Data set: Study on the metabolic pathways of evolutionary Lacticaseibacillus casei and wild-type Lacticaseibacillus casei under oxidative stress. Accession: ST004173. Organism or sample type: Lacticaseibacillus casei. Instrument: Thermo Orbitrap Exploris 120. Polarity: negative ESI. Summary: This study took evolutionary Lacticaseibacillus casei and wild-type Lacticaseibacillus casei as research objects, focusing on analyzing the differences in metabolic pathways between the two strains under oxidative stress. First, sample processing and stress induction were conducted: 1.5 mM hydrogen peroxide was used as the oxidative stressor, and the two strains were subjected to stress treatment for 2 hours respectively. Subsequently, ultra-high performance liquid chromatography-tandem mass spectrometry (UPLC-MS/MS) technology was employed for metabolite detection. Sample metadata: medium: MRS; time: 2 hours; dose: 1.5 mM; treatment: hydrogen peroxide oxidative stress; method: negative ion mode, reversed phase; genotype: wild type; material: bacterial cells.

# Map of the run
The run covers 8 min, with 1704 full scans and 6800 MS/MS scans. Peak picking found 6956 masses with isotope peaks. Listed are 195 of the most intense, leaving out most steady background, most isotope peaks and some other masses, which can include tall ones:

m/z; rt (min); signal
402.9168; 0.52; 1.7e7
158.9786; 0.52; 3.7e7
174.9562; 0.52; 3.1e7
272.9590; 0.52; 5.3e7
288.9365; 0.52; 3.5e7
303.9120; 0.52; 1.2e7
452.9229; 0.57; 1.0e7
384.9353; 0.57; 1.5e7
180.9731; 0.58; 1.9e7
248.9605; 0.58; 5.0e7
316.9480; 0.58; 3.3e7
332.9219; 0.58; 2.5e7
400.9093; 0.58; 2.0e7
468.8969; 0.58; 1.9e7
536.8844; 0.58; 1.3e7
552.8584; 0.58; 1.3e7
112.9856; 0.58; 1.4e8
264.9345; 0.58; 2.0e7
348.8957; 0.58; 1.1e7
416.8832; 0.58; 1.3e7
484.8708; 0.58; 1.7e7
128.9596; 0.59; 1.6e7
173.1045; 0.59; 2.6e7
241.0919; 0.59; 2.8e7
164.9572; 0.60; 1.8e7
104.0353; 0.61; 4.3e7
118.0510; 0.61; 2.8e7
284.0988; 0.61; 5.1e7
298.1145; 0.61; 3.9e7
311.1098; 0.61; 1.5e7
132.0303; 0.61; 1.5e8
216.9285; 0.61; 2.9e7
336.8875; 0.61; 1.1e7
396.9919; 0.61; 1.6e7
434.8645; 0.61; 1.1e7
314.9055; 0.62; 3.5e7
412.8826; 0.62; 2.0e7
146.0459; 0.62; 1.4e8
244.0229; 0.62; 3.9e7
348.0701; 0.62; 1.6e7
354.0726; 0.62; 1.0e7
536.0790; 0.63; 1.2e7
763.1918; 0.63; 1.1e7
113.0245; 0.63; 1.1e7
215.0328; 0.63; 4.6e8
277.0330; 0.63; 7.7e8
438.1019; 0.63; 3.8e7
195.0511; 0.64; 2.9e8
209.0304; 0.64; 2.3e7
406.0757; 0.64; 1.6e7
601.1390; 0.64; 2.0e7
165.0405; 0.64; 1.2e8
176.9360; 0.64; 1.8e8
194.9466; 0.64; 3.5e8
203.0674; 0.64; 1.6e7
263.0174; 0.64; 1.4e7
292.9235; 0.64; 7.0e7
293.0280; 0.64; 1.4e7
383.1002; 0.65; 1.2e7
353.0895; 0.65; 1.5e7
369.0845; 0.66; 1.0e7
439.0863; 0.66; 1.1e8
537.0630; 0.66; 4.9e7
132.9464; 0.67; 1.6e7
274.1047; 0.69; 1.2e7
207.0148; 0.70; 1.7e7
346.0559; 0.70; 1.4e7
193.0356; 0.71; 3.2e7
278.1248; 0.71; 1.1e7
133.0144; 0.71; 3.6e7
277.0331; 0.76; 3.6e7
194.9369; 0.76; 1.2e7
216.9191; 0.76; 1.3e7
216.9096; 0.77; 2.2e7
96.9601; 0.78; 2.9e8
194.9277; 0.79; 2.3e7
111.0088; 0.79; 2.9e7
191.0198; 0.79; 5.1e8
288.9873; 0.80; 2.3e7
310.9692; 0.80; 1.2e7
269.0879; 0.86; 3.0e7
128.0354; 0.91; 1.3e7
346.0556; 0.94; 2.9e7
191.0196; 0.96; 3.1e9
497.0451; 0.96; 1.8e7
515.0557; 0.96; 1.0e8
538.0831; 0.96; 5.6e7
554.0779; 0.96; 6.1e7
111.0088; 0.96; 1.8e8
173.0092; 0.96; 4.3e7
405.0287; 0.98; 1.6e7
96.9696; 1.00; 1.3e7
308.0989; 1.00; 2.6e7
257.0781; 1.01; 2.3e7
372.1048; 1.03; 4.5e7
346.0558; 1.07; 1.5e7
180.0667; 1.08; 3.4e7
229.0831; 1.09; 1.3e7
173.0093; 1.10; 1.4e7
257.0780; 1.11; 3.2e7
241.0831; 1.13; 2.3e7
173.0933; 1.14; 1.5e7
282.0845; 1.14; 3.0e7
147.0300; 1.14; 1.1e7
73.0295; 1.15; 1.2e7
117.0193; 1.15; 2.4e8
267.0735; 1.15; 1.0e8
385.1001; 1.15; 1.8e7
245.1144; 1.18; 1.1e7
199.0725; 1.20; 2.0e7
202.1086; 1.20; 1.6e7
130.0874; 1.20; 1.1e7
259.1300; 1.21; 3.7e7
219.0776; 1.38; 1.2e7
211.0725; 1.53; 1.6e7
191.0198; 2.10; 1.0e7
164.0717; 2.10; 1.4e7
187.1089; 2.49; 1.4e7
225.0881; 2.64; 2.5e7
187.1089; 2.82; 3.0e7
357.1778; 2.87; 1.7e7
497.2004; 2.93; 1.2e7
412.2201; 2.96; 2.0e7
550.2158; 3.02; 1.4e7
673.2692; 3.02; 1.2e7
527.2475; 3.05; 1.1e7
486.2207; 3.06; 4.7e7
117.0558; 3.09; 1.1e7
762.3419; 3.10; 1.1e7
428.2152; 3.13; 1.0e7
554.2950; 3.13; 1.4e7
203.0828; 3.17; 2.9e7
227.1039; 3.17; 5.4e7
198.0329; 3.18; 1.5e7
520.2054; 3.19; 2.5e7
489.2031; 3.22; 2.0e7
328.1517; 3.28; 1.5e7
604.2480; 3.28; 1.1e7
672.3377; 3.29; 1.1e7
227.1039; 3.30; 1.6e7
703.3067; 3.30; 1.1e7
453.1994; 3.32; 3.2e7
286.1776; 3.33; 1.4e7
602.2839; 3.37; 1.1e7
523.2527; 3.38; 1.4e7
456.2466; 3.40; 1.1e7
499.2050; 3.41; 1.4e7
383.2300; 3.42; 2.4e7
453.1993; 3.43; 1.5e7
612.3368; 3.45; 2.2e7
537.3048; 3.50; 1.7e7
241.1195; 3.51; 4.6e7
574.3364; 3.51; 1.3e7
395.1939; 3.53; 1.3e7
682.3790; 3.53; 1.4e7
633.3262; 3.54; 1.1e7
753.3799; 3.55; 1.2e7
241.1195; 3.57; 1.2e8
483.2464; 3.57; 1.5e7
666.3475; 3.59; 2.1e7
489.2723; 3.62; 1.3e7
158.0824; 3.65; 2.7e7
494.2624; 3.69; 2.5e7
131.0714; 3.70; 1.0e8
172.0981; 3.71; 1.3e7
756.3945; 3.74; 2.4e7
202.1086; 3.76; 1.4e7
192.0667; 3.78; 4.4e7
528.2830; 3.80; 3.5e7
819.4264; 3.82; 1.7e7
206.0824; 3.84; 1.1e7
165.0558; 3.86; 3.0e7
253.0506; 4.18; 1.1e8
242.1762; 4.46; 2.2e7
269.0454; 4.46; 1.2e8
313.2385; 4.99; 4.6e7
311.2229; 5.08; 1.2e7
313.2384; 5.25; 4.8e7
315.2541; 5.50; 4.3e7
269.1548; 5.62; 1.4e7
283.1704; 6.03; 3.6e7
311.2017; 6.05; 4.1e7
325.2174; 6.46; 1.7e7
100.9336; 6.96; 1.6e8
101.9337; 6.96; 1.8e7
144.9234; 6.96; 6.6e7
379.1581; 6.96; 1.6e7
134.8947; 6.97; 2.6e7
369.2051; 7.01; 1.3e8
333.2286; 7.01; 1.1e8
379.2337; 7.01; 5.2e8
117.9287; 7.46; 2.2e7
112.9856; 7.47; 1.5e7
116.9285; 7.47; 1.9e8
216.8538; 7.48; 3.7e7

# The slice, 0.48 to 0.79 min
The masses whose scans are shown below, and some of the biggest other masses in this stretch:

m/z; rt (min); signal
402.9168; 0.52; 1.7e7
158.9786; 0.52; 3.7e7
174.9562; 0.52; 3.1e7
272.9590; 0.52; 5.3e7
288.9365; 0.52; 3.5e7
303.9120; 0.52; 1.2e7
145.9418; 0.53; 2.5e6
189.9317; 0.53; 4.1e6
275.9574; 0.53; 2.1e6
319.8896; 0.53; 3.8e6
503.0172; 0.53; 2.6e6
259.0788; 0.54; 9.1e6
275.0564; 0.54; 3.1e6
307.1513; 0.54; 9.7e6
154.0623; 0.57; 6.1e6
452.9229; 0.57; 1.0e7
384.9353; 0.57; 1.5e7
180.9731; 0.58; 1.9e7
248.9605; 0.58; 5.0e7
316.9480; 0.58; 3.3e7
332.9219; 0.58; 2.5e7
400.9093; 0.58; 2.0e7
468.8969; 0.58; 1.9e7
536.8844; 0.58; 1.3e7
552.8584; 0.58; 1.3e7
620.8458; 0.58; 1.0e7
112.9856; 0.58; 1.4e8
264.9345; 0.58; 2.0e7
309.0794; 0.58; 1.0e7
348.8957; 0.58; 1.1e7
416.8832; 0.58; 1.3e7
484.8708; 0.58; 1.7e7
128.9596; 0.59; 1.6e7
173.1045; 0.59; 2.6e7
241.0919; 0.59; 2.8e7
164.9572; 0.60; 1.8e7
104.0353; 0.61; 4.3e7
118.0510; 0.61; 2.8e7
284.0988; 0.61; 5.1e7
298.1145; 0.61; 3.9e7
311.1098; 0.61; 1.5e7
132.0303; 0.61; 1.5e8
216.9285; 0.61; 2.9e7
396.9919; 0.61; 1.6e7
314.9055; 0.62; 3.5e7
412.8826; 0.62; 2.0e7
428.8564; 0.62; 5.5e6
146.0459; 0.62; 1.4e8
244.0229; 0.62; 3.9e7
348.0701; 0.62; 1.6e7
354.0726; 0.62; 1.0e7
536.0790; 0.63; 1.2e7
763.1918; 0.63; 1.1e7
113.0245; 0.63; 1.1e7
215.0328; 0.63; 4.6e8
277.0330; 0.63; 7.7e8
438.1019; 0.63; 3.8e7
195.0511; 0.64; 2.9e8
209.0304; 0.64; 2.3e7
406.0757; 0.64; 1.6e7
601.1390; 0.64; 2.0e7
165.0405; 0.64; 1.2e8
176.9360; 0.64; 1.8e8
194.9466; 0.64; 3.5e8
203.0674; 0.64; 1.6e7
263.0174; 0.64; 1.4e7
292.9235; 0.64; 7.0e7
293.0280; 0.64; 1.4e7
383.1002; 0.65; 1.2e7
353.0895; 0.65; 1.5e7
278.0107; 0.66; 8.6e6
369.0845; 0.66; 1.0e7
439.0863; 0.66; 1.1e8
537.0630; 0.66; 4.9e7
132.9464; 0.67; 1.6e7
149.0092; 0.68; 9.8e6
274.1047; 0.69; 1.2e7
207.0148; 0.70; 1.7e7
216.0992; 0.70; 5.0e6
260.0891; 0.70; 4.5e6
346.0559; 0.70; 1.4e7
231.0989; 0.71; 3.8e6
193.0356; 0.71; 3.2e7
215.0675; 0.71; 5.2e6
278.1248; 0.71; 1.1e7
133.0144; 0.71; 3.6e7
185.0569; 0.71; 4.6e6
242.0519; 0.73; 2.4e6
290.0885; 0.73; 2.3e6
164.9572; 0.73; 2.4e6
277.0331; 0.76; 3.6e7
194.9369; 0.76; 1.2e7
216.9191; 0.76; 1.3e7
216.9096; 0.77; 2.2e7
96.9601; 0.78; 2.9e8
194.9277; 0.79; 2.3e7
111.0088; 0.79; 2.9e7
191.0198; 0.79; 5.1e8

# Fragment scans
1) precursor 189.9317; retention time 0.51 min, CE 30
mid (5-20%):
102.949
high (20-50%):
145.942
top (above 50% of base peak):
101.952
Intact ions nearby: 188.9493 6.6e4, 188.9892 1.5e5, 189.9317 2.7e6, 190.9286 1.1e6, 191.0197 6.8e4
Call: Likely inorganic or metal-containing ion. Estimated probability 0.80.

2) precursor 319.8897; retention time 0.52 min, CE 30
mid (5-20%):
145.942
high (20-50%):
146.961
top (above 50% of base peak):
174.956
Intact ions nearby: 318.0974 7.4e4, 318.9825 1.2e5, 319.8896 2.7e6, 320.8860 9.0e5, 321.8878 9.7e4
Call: Likely inorganic or metal-containing ion. Estimated probability 0.80.

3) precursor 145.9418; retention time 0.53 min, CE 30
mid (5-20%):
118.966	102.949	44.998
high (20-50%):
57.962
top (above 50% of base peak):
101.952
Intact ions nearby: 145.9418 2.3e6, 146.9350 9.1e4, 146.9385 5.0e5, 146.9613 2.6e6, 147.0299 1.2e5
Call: Likely inorganic or metal-containing ion. Estimated probability 0.80.

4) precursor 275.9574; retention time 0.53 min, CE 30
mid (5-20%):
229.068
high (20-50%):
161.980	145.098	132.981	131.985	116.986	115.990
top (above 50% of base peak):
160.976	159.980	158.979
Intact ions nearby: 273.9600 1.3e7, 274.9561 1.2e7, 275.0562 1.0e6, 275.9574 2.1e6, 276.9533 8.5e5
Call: Likely inorganic or metal-containing ion. Estimated probability 0.80.

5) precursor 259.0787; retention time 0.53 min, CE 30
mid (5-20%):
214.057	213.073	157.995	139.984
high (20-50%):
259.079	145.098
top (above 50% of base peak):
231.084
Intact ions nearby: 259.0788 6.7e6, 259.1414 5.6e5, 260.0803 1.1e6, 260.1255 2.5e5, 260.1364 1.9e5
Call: Losses from the precursor: CO to 231.084, CH3NO to 214.057. No formula scored well. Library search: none.

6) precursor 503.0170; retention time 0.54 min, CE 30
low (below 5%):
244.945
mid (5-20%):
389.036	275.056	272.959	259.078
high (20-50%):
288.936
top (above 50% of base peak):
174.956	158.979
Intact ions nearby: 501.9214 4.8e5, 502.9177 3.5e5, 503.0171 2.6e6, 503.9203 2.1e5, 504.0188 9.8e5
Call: Likely inorganic or metal-containing ion. Estimated probability 0.80.

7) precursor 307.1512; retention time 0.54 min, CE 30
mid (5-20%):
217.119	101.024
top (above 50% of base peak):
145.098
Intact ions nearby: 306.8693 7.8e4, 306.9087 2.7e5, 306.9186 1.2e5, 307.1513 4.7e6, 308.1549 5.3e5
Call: Composition C12H23N2O7-; not identified further. Estimated probability 1.00.
Peak formulas, by exact mass:
m/z 217.119 C9H17N2O4- loss of C3H6O3
m/z 145.098 C6H13N2O2- loss of C6H10O5
m/z 101.024 C4H5O3-

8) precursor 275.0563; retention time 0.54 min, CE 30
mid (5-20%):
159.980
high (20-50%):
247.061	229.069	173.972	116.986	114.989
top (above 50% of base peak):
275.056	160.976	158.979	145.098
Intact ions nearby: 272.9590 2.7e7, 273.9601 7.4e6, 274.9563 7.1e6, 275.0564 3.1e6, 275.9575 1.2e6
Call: No formula scored well. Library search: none. The spectrum may be mixed.

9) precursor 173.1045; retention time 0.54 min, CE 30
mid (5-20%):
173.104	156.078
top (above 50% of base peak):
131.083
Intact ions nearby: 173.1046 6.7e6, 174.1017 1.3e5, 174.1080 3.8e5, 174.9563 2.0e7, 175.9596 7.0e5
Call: Best structure, with high confidence: Arginine, NC(N)=NCCCC(N)C(=O)O (C6H14N4O2, [M-H]-). Estimated probability 0.92. Likely class: Carboxylic acids and derivatives.
Structure candidates for C6H14N4O2 [M-H]-, most likely first:
Arginine, NC(N)=NCCCC(N)C(=O)O: 0.92
something else: 0.08
Peak formulas, by exact mass:
m/z 173.104 C6H13N4O2- precursor
m/z 156.078 C6H10N3O2- loss of NH3
m/z 131.083 C5H11N2O2- loss of CH2N2

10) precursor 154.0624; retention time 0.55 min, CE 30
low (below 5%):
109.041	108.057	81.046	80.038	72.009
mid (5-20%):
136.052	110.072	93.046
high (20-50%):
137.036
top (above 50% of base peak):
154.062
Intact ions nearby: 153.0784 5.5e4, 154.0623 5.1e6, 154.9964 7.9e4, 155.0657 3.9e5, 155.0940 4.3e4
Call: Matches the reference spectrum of histidine. Formula C6H9N3O2, ion [M-H]-, structure NC(Cc1cnc[nH]1)C(=O)O.
Peak formulas, by exact mass:
m/z 154.062 C6H8N3O2- precursor
m/z 137.036 C6H5N2O2- loss of NH3
m/z 136.052 C6H6N3O- loss of H2O
m/z 110.072 C5H8N3- loss of CO2
m/z 109.041 C5H5N2O- loss of CH3NO
m/z 108.057 C5H6N3- loss of CH2O2
m/z 93.046 C5H5N2- loss of CH3NO2
m/z 81.046 C4H5N2- loss of C2H3NO2
m/z 72.009 C2H2NO2- loss of C4H6N2

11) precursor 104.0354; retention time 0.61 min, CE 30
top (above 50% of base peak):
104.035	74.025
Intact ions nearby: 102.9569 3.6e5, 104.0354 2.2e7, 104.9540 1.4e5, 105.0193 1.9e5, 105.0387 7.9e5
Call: Best structure, with high confidence: SERINE, NC(CO)C(=O)O (C3H7NO3, [M-H]-). Estimated probability 0.91.
Structure candidates for C3H7NO3 [M-H]-, most likely first:
SERINE, NC(CO)C(=O)O: 0.91
something else: 0.09
Peak formulas, by exact mass:
m/z 104.035 C3H6NO3- precursor
m/z 74.025 C2H4NO2- glycinate

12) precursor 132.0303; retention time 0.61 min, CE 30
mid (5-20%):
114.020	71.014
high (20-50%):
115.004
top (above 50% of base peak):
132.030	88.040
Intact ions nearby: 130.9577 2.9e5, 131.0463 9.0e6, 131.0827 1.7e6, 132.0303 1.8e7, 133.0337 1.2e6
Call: Best structure, with high confidence: Aspartic acid, NC(CC(=O)O)C(=O)O (C4H7NO4, [M-H]-). Estimated probability 0.97.
Structure candidates for C4H7NO4 [M-H]-, most likely first:
Aspartic acid, NC(CC(=O)O)C(=O)O: 0.97
something else: 0.03
Peak formulas, by exact mass:
m/z 132.030 C4H6NO4- precursor
m/z 115.004 C4H3O4- loss of NH3
m/z 114.020 C4H4NO3- loss of H2O
m/z 88.040 C3H6NO2- loss of CO2
m/z 71.014 C3H3O2- loss of CH3NO2

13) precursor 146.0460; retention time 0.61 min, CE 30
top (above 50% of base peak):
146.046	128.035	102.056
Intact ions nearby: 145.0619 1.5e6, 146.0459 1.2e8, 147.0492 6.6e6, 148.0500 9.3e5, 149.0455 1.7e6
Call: Best structure, with high confidence: glutamic acid, NC(CCC(=O)O)C(=O)O (C5H9NO4, [M-H]-). Estimated probability 0.96.
Structure candidates for C5H9NO4 [M-H]-, most likely first:
glutamic acid, NC(CCC(=O)O)C(=O)O: 0.96
something else: 0.04
Peak formulas, by exact mass:
m/z 146.046 C5H8NO4- precursor
m/z 128.035 C5H6NO3- loss of H2O
m/z 102.056 C4H8NO2- loss of CO2

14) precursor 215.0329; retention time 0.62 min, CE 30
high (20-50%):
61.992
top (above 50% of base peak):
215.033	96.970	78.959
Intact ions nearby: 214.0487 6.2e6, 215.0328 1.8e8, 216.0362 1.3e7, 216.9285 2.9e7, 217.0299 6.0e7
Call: C5H12O7P-; most likely C5H13O7P as [M-H]-. No structure assigned. Estimated probability 0.98.
Structure candidates for C5H13O7P [M-H]-, most likely first:
2-C-Methylerythritol 4-phosphate, CC(O)(CO)C(O)COP(=O)(O)O: 0.38
[2-hydroxy-3-(2-hydroxyethoxy)propyl] dihydrogen phosphate, O=P(O)(O)OCC(O)COCCO: 0.07
[(2R,3S)-2,3-dihydroxy-4-methoxybutyl] dihydrogen phosphate, COCC(O)C(O)COP(=O)(O)O: 0.05
1-hydroxy-pentane-3,4-diol-5-phosphate, O=P(O)(O)OCC(O)C(O)CCO: 0.04
something else: 0.46
Peak formulas, by exact mass:
m/z 215.033 C5H12O7P- precursor
m/z 96.970 H2O4P- loss of C5H10O3
m/z 78.959 O3P- loss of C5H12O4

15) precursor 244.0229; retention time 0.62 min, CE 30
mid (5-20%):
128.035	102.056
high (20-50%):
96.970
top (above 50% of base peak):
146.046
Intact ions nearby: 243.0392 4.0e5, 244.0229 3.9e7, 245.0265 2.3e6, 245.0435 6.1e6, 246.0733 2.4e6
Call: Best ion formula, uncertain: C5H11NO8P-. Estimated probability 0.72.
Peak formulas, by exact mass:
m/z 146.046 C5H8NO4- loss of H3PO4
m/z 128.035 C5H6NO3-
m/z 102.056 C4H8NO2- loss of CH3O6P
m/z 96.970 H2O4P- loss of C5H9NO4

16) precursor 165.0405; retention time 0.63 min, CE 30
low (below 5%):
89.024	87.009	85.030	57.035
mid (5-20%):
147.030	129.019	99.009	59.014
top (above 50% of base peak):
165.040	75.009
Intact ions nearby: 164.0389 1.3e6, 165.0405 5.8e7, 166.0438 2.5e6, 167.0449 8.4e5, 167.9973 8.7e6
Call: Composition C5H9O6-; not identified further. Estimated probability 1.00.
Peak formulas, by exact mass:
m/z 165.040 C5H9O6- precursor
m/z 147.030 C5H7O5- loss of H2O
m/z 129.019 C5H5O4- loss of 2 H2O
m/z 99.009 C4H3O3-
m/z 89.024 C3H5O3- loss of C2H4O3
m/z 87.009 C3H3O3- loss of C2H6O3
m/z 85.030 C4H5O2- loss of CH4O4
m/z 75.009 C2H3O3- loss of C3H6O3
m/z 59.014 C2H3O2- loss of C3H6O4
m/z 57.035 C3H5O- loss of C2H4O5

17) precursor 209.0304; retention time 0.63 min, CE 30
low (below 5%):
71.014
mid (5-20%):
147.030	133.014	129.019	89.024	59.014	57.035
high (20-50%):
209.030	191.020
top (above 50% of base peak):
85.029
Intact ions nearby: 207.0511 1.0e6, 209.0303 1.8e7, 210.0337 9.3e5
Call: Mucic acid, C6H10O8, [M-H]-, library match (level 2). SMILES O=C(O)C(O)C(O)C(O)C(O)C(=O)O.
Peak formulas, by exact mass:
m/z 209.030 C6H9O8- precursor
m/z 191.020 C6H7O7- loss of H2O
m/z 147.030 C5H7O5- loss of CH2O3
m/z 133.014 C4H5O5- loss of C2H4O3
m/z 129.019 C5H5O4- loss of CH4O4
m/z 89.024 C3H5O3- loss of C3H4O5
m/z 85.029 C4H5O2- loss of C2H4O6
m/z 71.014 C3H3O2- loss of C3H6O6
m/z 59.014 C2H3O2- acetate or sugar cross-ring ion
m/z 57.035 C3H5O- loss of C3H4O7

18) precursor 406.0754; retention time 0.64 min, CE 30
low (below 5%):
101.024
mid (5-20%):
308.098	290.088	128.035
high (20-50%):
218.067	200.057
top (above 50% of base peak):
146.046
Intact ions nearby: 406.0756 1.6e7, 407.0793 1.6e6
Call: Ion C11H21NO13P-; neutral C11H22NO13P, RDBE 2; structure open.
Peak formulas, by exact mass:
m/z 308.098 C11H18NO9- loss of H3PO4
m/z 218.067 C8H12NO6- loss of C3H9O7P
m/z 200.057 C8H10NO5-
m/z 146.046 C5H8NO4-
m/z 128.035 C5H6NO3-
m/z 101.024 C4H5O3-

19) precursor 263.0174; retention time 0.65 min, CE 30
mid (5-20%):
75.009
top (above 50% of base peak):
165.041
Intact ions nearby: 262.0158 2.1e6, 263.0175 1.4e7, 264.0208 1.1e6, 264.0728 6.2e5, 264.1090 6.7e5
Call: Formula only (level 4): C5H13O10P, [M-H]-.
Peak formulas, by exact mass:
m/z 165.041 C5H9O6- loss of H3PO4
m/z 75.009 C2H3O3- loss of C3H9O7P

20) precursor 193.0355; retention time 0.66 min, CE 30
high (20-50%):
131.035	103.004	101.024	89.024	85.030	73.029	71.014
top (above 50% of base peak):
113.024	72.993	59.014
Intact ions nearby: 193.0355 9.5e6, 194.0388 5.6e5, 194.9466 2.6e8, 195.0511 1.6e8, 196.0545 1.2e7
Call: Composition C6H9O7-; not identified further. Estimated probability 1.00. Likely class: Organooxygen compounds.
Peak formulas, by exact mass:
m/z 131.035 C5H7O4- loss of CH2O3
m/z 113.024 C5H5O3- loss of CH4O4
m/z 103.004 C3H3O4- loss of C3H6O3
m/z 101.024 C4H5O3- loss of C2H4O4
m/z 89.024 C3H5O3- loss of C3H4O4
m/z 85.030 C4H5O2- loss of C2H4O5
m/z 73.029 C3H5O2- loss of C3H4O5
m/z 72.993 C2HO3- loss of C4H8O4
m/z 71.014 C3H3O2- loss of C3H6O5
m/z 59.014 C2H3O2- loss of C4H6O5

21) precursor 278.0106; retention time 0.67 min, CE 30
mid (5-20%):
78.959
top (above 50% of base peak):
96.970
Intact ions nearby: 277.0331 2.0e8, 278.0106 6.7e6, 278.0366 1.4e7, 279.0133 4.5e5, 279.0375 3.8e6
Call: C5H13NO8PS-; most likely C5H14NO8PS as [M-H]-. No structure assigned. Estimated probability 0.96.
Structure candidates for C5H14NO8PS [M-H]-, most likely first:
CS(=O)(=O)NCC(O)C(O)COP(=O)(O)O (in silico): 0.08
O=P(O)(O)OCC(O)CNCCS(=O)(=O)O (in silico): 0.06
something else: 0.86
Peak formulas, by exact mass:
m/z 96.970 H2O4P- loss of C5H11NO4S
m/z 78.959 O3P- loss of C5H13NO5S

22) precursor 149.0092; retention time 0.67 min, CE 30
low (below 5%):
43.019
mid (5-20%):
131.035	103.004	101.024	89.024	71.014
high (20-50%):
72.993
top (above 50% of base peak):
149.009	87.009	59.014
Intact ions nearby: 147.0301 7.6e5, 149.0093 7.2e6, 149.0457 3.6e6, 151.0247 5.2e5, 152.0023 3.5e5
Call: C4H6O6, seen as [M-H]-. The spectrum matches Tartaric acid, OC(=O)C(O)C(O)C(=O)O (MSI level 2).
Peak formulas, by exact mass:
m/z 149.009 C4H5O6- precursor
m/z 103.004 C3H3O4- loss of CH2O2
m/z 87.009 C3H3O3- loss of CH2O3
m/z 72.993 C2HO3- loss of C2H4O3
m/z 59.014 C2H3O2- acetate or sugar cross-ring ion
m/z 43.019 C2H3O- loss of C2H2O5

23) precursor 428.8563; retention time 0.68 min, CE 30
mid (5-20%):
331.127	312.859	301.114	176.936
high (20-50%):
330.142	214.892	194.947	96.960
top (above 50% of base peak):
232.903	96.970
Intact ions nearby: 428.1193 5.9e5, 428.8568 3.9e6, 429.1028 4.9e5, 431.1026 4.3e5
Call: Likely inorganic or metal-containing ion. Estimated probability 0.80.

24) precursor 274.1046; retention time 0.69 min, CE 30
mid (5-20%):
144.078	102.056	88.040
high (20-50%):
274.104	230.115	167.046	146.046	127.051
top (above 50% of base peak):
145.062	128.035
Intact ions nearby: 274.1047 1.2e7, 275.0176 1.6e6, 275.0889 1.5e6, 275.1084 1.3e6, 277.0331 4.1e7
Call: C10H16N3O6-; most likely C10H17N3O6 as [M-H]-. No structure assigned. Estimated probability 1.00.
Structure candidates for C10H17N3O6 [M-H]-, most likely first:
Ala-Gly-Glu, CC(N)C(=O)NCC(=O)NC(CCC(=O)O)C(=O)O: 0.18
Gly-Ala-Glu, CC(NC(=O)CN)C(=O)NC(CCC(=O)O)C(=O)O: 0.04
something else: 0.78
Peak formulas, by exact mass:
m/z 274.104 C10H16N3O6- precursor
m/z 230.115 C9H16N3O4- loss of CO2
m/z 167.046 C7H7N2O3- loss of C3H9NO3
m/z 146.046 C5H8NO4- loss of C5H8N2O2
m/z 145.062 C5H9N2O3- loss of C5H7NO3
m/z 144.078 C5H10N3O2- loss of C5H6O4
m/z 128.035 C5H6NO3- loss of C5H10N2O3
m/z 127.051 C5H7N2O2- loss of C5H9NO4
m/z 102.056 C4H8NO2- loss of C6H8N2O4
m/z 88.040 C3H6NO2- loss of C7H10N2O4

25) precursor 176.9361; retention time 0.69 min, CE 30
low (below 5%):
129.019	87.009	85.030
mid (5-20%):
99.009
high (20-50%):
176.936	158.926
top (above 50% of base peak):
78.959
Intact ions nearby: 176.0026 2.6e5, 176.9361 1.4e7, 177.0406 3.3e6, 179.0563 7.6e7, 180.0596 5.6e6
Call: Losses from the precursor: H2O to 158.926, H3PO4 to 78.959. No formula scored well. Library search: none.

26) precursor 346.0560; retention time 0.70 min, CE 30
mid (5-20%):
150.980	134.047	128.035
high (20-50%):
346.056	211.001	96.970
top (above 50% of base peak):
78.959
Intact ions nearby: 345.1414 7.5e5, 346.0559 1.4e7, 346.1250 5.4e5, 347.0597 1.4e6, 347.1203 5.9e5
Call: [M-H]- of C10H14N5O7P: 3'-AMP, Nc1ncnc2c1ncn2C1OC(CO)C(OP(=O)(O)O)C1O, or an isomer much like it. Estimated probability 0.95.
Peak formulas, by exact mass:
m/z 346.056 C10H13N5O7P- precursor
m/z 211.001 C5H8O7P- loss of C5H5N5
m/z 150.980 C3H4O5P- loss of C7H9N5O2
m/z 134.047 C5H4N5-
m/z 128.035 C5H6NO3-
m/z 96.970 H2O4P-
m/z 78.959 O3P-

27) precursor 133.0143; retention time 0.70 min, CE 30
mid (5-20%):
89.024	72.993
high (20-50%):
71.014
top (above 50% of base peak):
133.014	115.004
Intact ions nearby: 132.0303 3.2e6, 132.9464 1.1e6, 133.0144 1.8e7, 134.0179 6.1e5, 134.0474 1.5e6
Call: Malic acid, C4H6O5, [M-H]-, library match (level 2). SMILES O=C(O)CC(O)C(=O)O.
Peak formulas, by exact mass:
m/z 133.014 C4H5O5- precursor
m/z 115.004 C4H3O4- loss of H2O
m/z 89.024 C3H5O3- loss of CO2
m/z 72.993 C2HO3- loss of C2H4O2
m/z 71.014 C3H3O2- loss of CH2O3

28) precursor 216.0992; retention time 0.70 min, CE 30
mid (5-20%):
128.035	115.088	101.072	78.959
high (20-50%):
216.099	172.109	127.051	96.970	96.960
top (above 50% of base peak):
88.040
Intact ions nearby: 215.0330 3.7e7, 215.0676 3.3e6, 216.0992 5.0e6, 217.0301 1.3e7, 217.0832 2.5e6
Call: C8H14N3O4-; most likely C8H15N3O4 as [M-H]-. No structure assigned. Estimated probability 1.00.
Peak formulas, by exact mass:
m/z 216.099 C8H14N3O4- precursor
m/z 172.109 C7H14N3O2- loss of CO2
m/z 128.035 C5H6NO3- loss of C3H8N2O
m/z 127.051 C5H7N2O2- loss of C3H7NO2
m/z 115.088 C5H11N2O- loss of C3H3NO3
m/z 101.072 C4H9N2O- loss of C4H5NO3
m/z 88.040 C3H6NO2- loss of C5H8N2O2

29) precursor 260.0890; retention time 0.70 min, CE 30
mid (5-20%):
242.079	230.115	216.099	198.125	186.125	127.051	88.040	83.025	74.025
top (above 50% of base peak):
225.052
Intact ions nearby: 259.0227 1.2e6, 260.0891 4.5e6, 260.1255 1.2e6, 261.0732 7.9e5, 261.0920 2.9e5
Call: C9H14N3O6-; most likely C9H15N3O6 as [M-H]-. No structure assigned. Estimated probability 1.00.
Peak formulas, by exact mass:
m/z 242.079 C9H12N3O5- loss of H2O
m/z 225.052 C9H9N2O5- loss of H2O + NH3
m/z 216.099 C8H14N3O4- loss of CO2
m/z 127.051 C5H7N2O2- loss of C4H7NO4
m/z 88.040 C3H6NO2- loss of C6H8N2O4
m/z 83.025 C3H3N2O- loss of C6H11NO5
m/z 74.025 C2H4NO2- loss of C7H10N2O4

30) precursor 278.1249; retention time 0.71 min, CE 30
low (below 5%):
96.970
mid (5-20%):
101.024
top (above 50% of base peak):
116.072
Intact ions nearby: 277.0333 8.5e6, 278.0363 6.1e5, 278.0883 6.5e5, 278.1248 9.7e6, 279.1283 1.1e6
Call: Composition C11H20NO7-; not identified further. Estimated probability 1.00.
Peak formulas, by exact mass:
m/z 116.072 C5H10NO2- loss of C6H10O5
m/z 101.024 C4H5O3- loss of C7H15NO4

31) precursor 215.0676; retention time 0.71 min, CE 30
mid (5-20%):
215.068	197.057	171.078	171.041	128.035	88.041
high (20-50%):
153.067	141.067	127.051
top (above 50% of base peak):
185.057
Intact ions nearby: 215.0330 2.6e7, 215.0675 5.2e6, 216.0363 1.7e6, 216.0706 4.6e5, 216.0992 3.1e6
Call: C8H11N2O5-; most likely C8H12N2O5 as [M-H]-. No structure assigned. Estimated probability 0.99.
Structure candidates for C8H12N2O5 [M-H]-, most likely first:
O=C1CCC(C(=O)NC(CO)C(=O)O)N1: 0.22
3-[5-(hydroxymethyl)-3,6-dioxopiperazin-2-yl]propanoic acid, O=C(O)CCC1NC(=O)C(CO)NC1=O (in silico): 0.08
something else: 0.70
Peak formulas, by exact mass:
m/z 215.068 C8H11N2O5- precursor
m/z 197.057 C8H9N2O4- loss of H2O
m/z 185.057 C7H9N2O4- loss of CH2O
m/z 171.078 C7H11N2O3- loss of CO2
m/z 171.041 C6H7N2O4- loss of C2H4O
m/z 153.067 C7H9N2O2- loss of CH2O3
m/z 141.067 C6H9N2O2- loss of C2H2O3
m/z 128.035 C5H6NO3- loss of C3H5NO2
m/z 127.051 C5H7N2O2- loss of C3H4O3
m/z 88.041 C3H6NO2- loss of C5H5NO3

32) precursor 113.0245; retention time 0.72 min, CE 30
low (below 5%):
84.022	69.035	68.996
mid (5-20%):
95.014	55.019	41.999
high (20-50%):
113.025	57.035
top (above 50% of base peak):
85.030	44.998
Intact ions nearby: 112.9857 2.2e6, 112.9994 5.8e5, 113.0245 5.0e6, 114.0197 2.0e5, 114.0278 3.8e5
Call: Composition C5H5O3-; not identified further. Possibly formed in the source. Estimated probability 1.00.
Peak formulas, by exact mass:
m/z 113.025 C5H5O3- precursor
m/z 95.014 C5H3O2- loss of H2O
m/z 85.030 C4H5O2- loss of CO
m/z 69.035 C4H5O- loss of CO2
m/z 57.035 C3H5O- loss of C2O2
m/z 55.019 C3H3O- loss of C2H2O2
m/z 44.998 CHO2- loss of C4H4O

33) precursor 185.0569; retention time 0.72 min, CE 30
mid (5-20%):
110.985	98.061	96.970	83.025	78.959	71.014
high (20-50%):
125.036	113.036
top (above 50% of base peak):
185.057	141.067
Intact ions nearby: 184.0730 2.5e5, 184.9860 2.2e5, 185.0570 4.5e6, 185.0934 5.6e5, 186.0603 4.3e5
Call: Composition C7H9N2O4-; not identified further. Estimated probability 1.00.
Peak formulas, by exact mass:
m/z 185.057 C7H9N2O4- precursor
m/z 141.067 C6H9N2O2- loss of CO2
m/z 125.036 C5H5N2O2- loss of C2H4O2
m/z 113.036 C4H5N2O2- loss of C3H4O2
m/z 98.061 C5H8NO- loss of C2HNO3
m/z 83.025 C3H3N2O- loss of C4H6O3
m/z 71.014 C3H3O2- loss of C4H6N2O2

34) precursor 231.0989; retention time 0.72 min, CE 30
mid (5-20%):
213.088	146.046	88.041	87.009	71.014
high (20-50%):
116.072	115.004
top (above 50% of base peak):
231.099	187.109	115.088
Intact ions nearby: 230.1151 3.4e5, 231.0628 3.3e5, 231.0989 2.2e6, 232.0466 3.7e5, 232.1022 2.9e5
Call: Composition C9H15N2O5-; not identified further. Estimated probability 1.00.
Peak formulas, by exact mass:
m/z 231.099 C9H15N2O5- precursor
m/z 213.088 C9H13N2O4- loss of H2O
m/z 187.109 C8H15N2O3- loss of CO2
m/z 146.046 C5H8NO4- loss of C4H7NO
m/z 116.072 C5H10NO2- loss of C4H5NO3
m/z 115.088 C5H11N2O- loss of C4H4O4
m/z 115.004 C4H3O4- loss of C5H12N2O
m/z 88.041 C3H6NO2- loss of C6H9NO3
m/z 87.009 C3H3O3- loss of C6H12N2O2
m/z 71.014 C3H3O2- loss of C6H12N2O3

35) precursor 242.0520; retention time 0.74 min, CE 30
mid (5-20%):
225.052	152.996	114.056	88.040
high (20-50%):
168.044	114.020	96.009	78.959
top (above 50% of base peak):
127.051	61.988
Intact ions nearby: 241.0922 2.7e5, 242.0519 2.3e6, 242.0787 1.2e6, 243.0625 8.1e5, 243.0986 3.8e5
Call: Losses from the precursor: C6H12O6 to 61.988. No formula scored well. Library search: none.

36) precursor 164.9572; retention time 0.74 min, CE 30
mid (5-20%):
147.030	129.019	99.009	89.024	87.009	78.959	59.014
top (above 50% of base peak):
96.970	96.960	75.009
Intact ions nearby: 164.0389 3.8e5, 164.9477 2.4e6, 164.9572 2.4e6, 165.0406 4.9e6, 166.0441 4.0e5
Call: No formula scored well. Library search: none. The spectrum may be mixed.

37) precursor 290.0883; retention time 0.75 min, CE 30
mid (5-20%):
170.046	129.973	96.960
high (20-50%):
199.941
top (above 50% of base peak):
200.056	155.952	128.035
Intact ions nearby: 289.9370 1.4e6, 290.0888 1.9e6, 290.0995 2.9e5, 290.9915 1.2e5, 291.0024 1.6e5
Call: [M-H]- of C11H17NO8; a weak lead is N-Fructosyl pyroglutamate, O=C(O)C1CCC(=O)N1CC1(O)OC(CO)C(O)C1O or something close to it. Estimated probability 0.58.
Peak formulas, by exact mass:
m/z 200.056 C8H10NO5- loss of C3H6O3
m/z 170.046 C7H8NO4- loss of C4H8O4
m/z 128.035 C5H6NO3- loss of C6H10O5

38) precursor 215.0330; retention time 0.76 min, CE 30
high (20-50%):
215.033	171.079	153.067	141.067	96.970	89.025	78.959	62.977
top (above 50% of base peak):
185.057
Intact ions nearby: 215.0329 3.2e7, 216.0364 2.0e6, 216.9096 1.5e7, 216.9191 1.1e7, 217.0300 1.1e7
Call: Composition C5H12O7P-; not identified further. A better scan would help confirm this. Some main peaks are unassigned, so the spectrum may be mixed.

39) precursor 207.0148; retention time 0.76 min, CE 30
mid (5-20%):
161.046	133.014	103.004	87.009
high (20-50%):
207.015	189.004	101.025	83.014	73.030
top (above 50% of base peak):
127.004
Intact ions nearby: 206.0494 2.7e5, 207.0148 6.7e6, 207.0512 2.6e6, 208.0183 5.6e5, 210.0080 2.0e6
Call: [M-H]- of C6H8O8; best candidate, uncertain: Hydroxycitric acid, O=C(O)CC(O)(C(=O)O)C(O)C(=O)O. Estimated probability 0.52. Likely class: Carboxylic acids and derivatives.
Structure candidates for C6H8O8 [M-H]-, most likely first:
Hydroxycitric acid, O=C(O)CC(O)(C(=O)O)C(O)C(=O)O: 0.52
2,3-dihydroxypropane-1,1,3-tricarboxylic acid, O=C(O)C(O)C(O)C(C(=O)O)C(=O)O: 0.04
1,3-dihydroxypropane-1,2,3-tricarboxylic acid, O=C(O)C(O)C(C(=O)O)C(O)C(=O)O: 0.04
O=C(O)C(O)C(O)C1(O)OC1C(=O)O: 0.04
something else: 0.36
Peak formulas, by exact mass:
m/z 207.015 C6H7O8- precursor
m/z 189.004 C6H5O7- loss of H2O
m/z 133.014 C4H5O5- loss of C2H2O3
m/z 127.004 C5H3O4- loss of CH4O4
m/z 103.004 C3H3O4- loss of C3H4O4
m/z 101.025 C4H5O3- loss of C2H2O5
m/z 87.009 C3H3O3- loss of C3H4O5
m/z 83.014 C4H3O2- loss of C2H4O6
m/z 73.030 C3H5O2- loss of C3H2O6

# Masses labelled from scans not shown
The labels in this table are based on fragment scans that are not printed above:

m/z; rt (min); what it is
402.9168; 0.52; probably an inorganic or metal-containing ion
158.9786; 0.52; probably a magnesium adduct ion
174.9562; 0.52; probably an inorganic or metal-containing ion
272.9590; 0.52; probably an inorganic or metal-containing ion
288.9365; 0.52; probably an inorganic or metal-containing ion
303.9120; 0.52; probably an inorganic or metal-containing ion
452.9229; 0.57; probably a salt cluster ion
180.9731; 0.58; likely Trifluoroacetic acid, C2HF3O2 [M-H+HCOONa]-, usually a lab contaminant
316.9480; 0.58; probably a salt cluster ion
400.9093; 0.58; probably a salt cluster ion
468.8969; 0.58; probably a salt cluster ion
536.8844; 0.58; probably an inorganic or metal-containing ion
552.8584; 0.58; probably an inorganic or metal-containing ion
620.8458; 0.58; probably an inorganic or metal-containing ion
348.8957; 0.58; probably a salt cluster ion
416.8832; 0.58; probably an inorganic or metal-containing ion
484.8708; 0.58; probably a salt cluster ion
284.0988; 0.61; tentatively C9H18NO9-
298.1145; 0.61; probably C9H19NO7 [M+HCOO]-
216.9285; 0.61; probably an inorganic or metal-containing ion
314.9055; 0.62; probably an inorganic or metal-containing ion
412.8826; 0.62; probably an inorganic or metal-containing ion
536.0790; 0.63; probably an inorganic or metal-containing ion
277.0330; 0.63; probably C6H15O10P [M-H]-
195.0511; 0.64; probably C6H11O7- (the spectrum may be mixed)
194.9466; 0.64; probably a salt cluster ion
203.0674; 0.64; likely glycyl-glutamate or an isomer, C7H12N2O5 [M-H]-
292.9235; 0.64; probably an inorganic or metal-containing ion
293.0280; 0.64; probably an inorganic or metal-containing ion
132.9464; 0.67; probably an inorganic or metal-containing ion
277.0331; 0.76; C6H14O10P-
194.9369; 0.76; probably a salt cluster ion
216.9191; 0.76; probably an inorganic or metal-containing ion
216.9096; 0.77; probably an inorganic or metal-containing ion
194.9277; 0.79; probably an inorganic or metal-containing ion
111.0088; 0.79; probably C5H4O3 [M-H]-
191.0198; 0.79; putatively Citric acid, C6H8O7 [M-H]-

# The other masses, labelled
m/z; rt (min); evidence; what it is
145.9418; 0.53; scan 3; probably an inorganic or metal-containing ion
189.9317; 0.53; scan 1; probably an inorganic or metal-containing ion
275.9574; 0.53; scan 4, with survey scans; probably an isotope peak of 272.9590
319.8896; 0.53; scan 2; probably an inorganic or metal-containing ion
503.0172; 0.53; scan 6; probably an inorganic or metal-containing ion
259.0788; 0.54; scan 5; unlabelled
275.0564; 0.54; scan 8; unlabelled
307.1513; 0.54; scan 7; C12H23N2O7-
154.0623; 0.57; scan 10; putatively histidine, C6H9N3O2 [M-H]-
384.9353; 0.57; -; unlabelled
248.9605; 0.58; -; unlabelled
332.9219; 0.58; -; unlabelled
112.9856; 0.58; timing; probably [M-H]- of the molecule that gives 180.9731 (likely Trifluoroacetic acid), usually a lab contaminant
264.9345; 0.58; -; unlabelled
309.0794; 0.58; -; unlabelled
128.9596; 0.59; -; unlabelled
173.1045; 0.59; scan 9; Arginine, C6H14N4O2 [M-H]-
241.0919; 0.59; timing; probably [M-H+HCOONa]- of the molecule that gives 173.1045 (Arginine)
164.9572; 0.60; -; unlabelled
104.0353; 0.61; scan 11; SERINE, C3H7NO3 [M-H]-
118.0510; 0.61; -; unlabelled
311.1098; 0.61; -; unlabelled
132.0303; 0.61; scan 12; Aspartic acid, C4H7NO4 [M-H]-
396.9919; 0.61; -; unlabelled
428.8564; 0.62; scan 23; probably an inorganic or metal-containing ion
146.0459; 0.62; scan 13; glutamic acid, C5H9NO4 [M-H]-
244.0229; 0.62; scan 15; tentatively C5H11NO8P-
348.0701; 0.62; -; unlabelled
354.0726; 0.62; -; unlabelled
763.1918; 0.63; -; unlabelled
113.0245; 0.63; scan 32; C5H5O3-
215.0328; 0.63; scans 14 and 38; probably C5H13O7P [M-H]-
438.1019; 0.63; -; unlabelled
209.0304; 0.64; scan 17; putatively Mucic acid, C6H10O8 [M-H]-
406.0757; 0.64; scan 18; C11H21NO13P-
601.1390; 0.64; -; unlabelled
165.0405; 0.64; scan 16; C5H9O6-
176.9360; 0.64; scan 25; unlabelled
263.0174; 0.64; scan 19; probably C5H13O10P [M-H]-
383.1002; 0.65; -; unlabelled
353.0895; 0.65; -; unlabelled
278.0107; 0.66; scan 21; probably C5H14NO8PS [M-H]-
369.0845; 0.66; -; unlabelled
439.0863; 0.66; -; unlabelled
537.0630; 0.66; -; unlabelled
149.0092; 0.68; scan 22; putatively Tartaric acid, C4H6O6 [M-H]-
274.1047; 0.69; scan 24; probably C10H17N3O6 [M-H]-
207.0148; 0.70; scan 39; tentatively Hydroxycitric acid, C6H8O8 [M-H]-
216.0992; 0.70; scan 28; probably C8H15N3O4 [M-H]-
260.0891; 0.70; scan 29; probably C9H15N3O6 [M-H]-
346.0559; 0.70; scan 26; 3'-AMP or an isomer, C10H14N5O7P [M-H]-
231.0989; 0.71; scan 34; C9H15N2O5-
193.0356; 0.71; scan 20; C6H9O7-
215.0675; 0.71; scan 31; probably C8H12N2O5 [M-H]-
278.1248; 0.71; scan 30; C11H20NO7-
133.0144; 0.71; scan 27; putatively Malic acid, C4H6O5 [M-H]-
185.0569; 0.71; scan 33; C7H9N2O4-
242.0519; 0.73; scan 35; unlabelled
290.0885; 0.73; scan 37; tentatively N-Fructosyl pyroglutamate or an isomer, C11H17NO8 [M-H]-
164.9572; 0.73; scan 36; unlabelled
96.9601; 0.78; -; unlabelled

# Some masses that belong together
- At 0.58 min, 2 masses probably come from one molecule, likely Trifluoroacetic acid (C2HF3O2), usually a lab contaminant: 180.9731 [M-H+HCOONa]- and 112.9856 [M-H]-.
- At 0.59 min, 2 masses probably come from one molecule, Arginine (C6H14N4O2): 173.1045 [M-H]- and 241.0919 [M-H+HCOONa]-.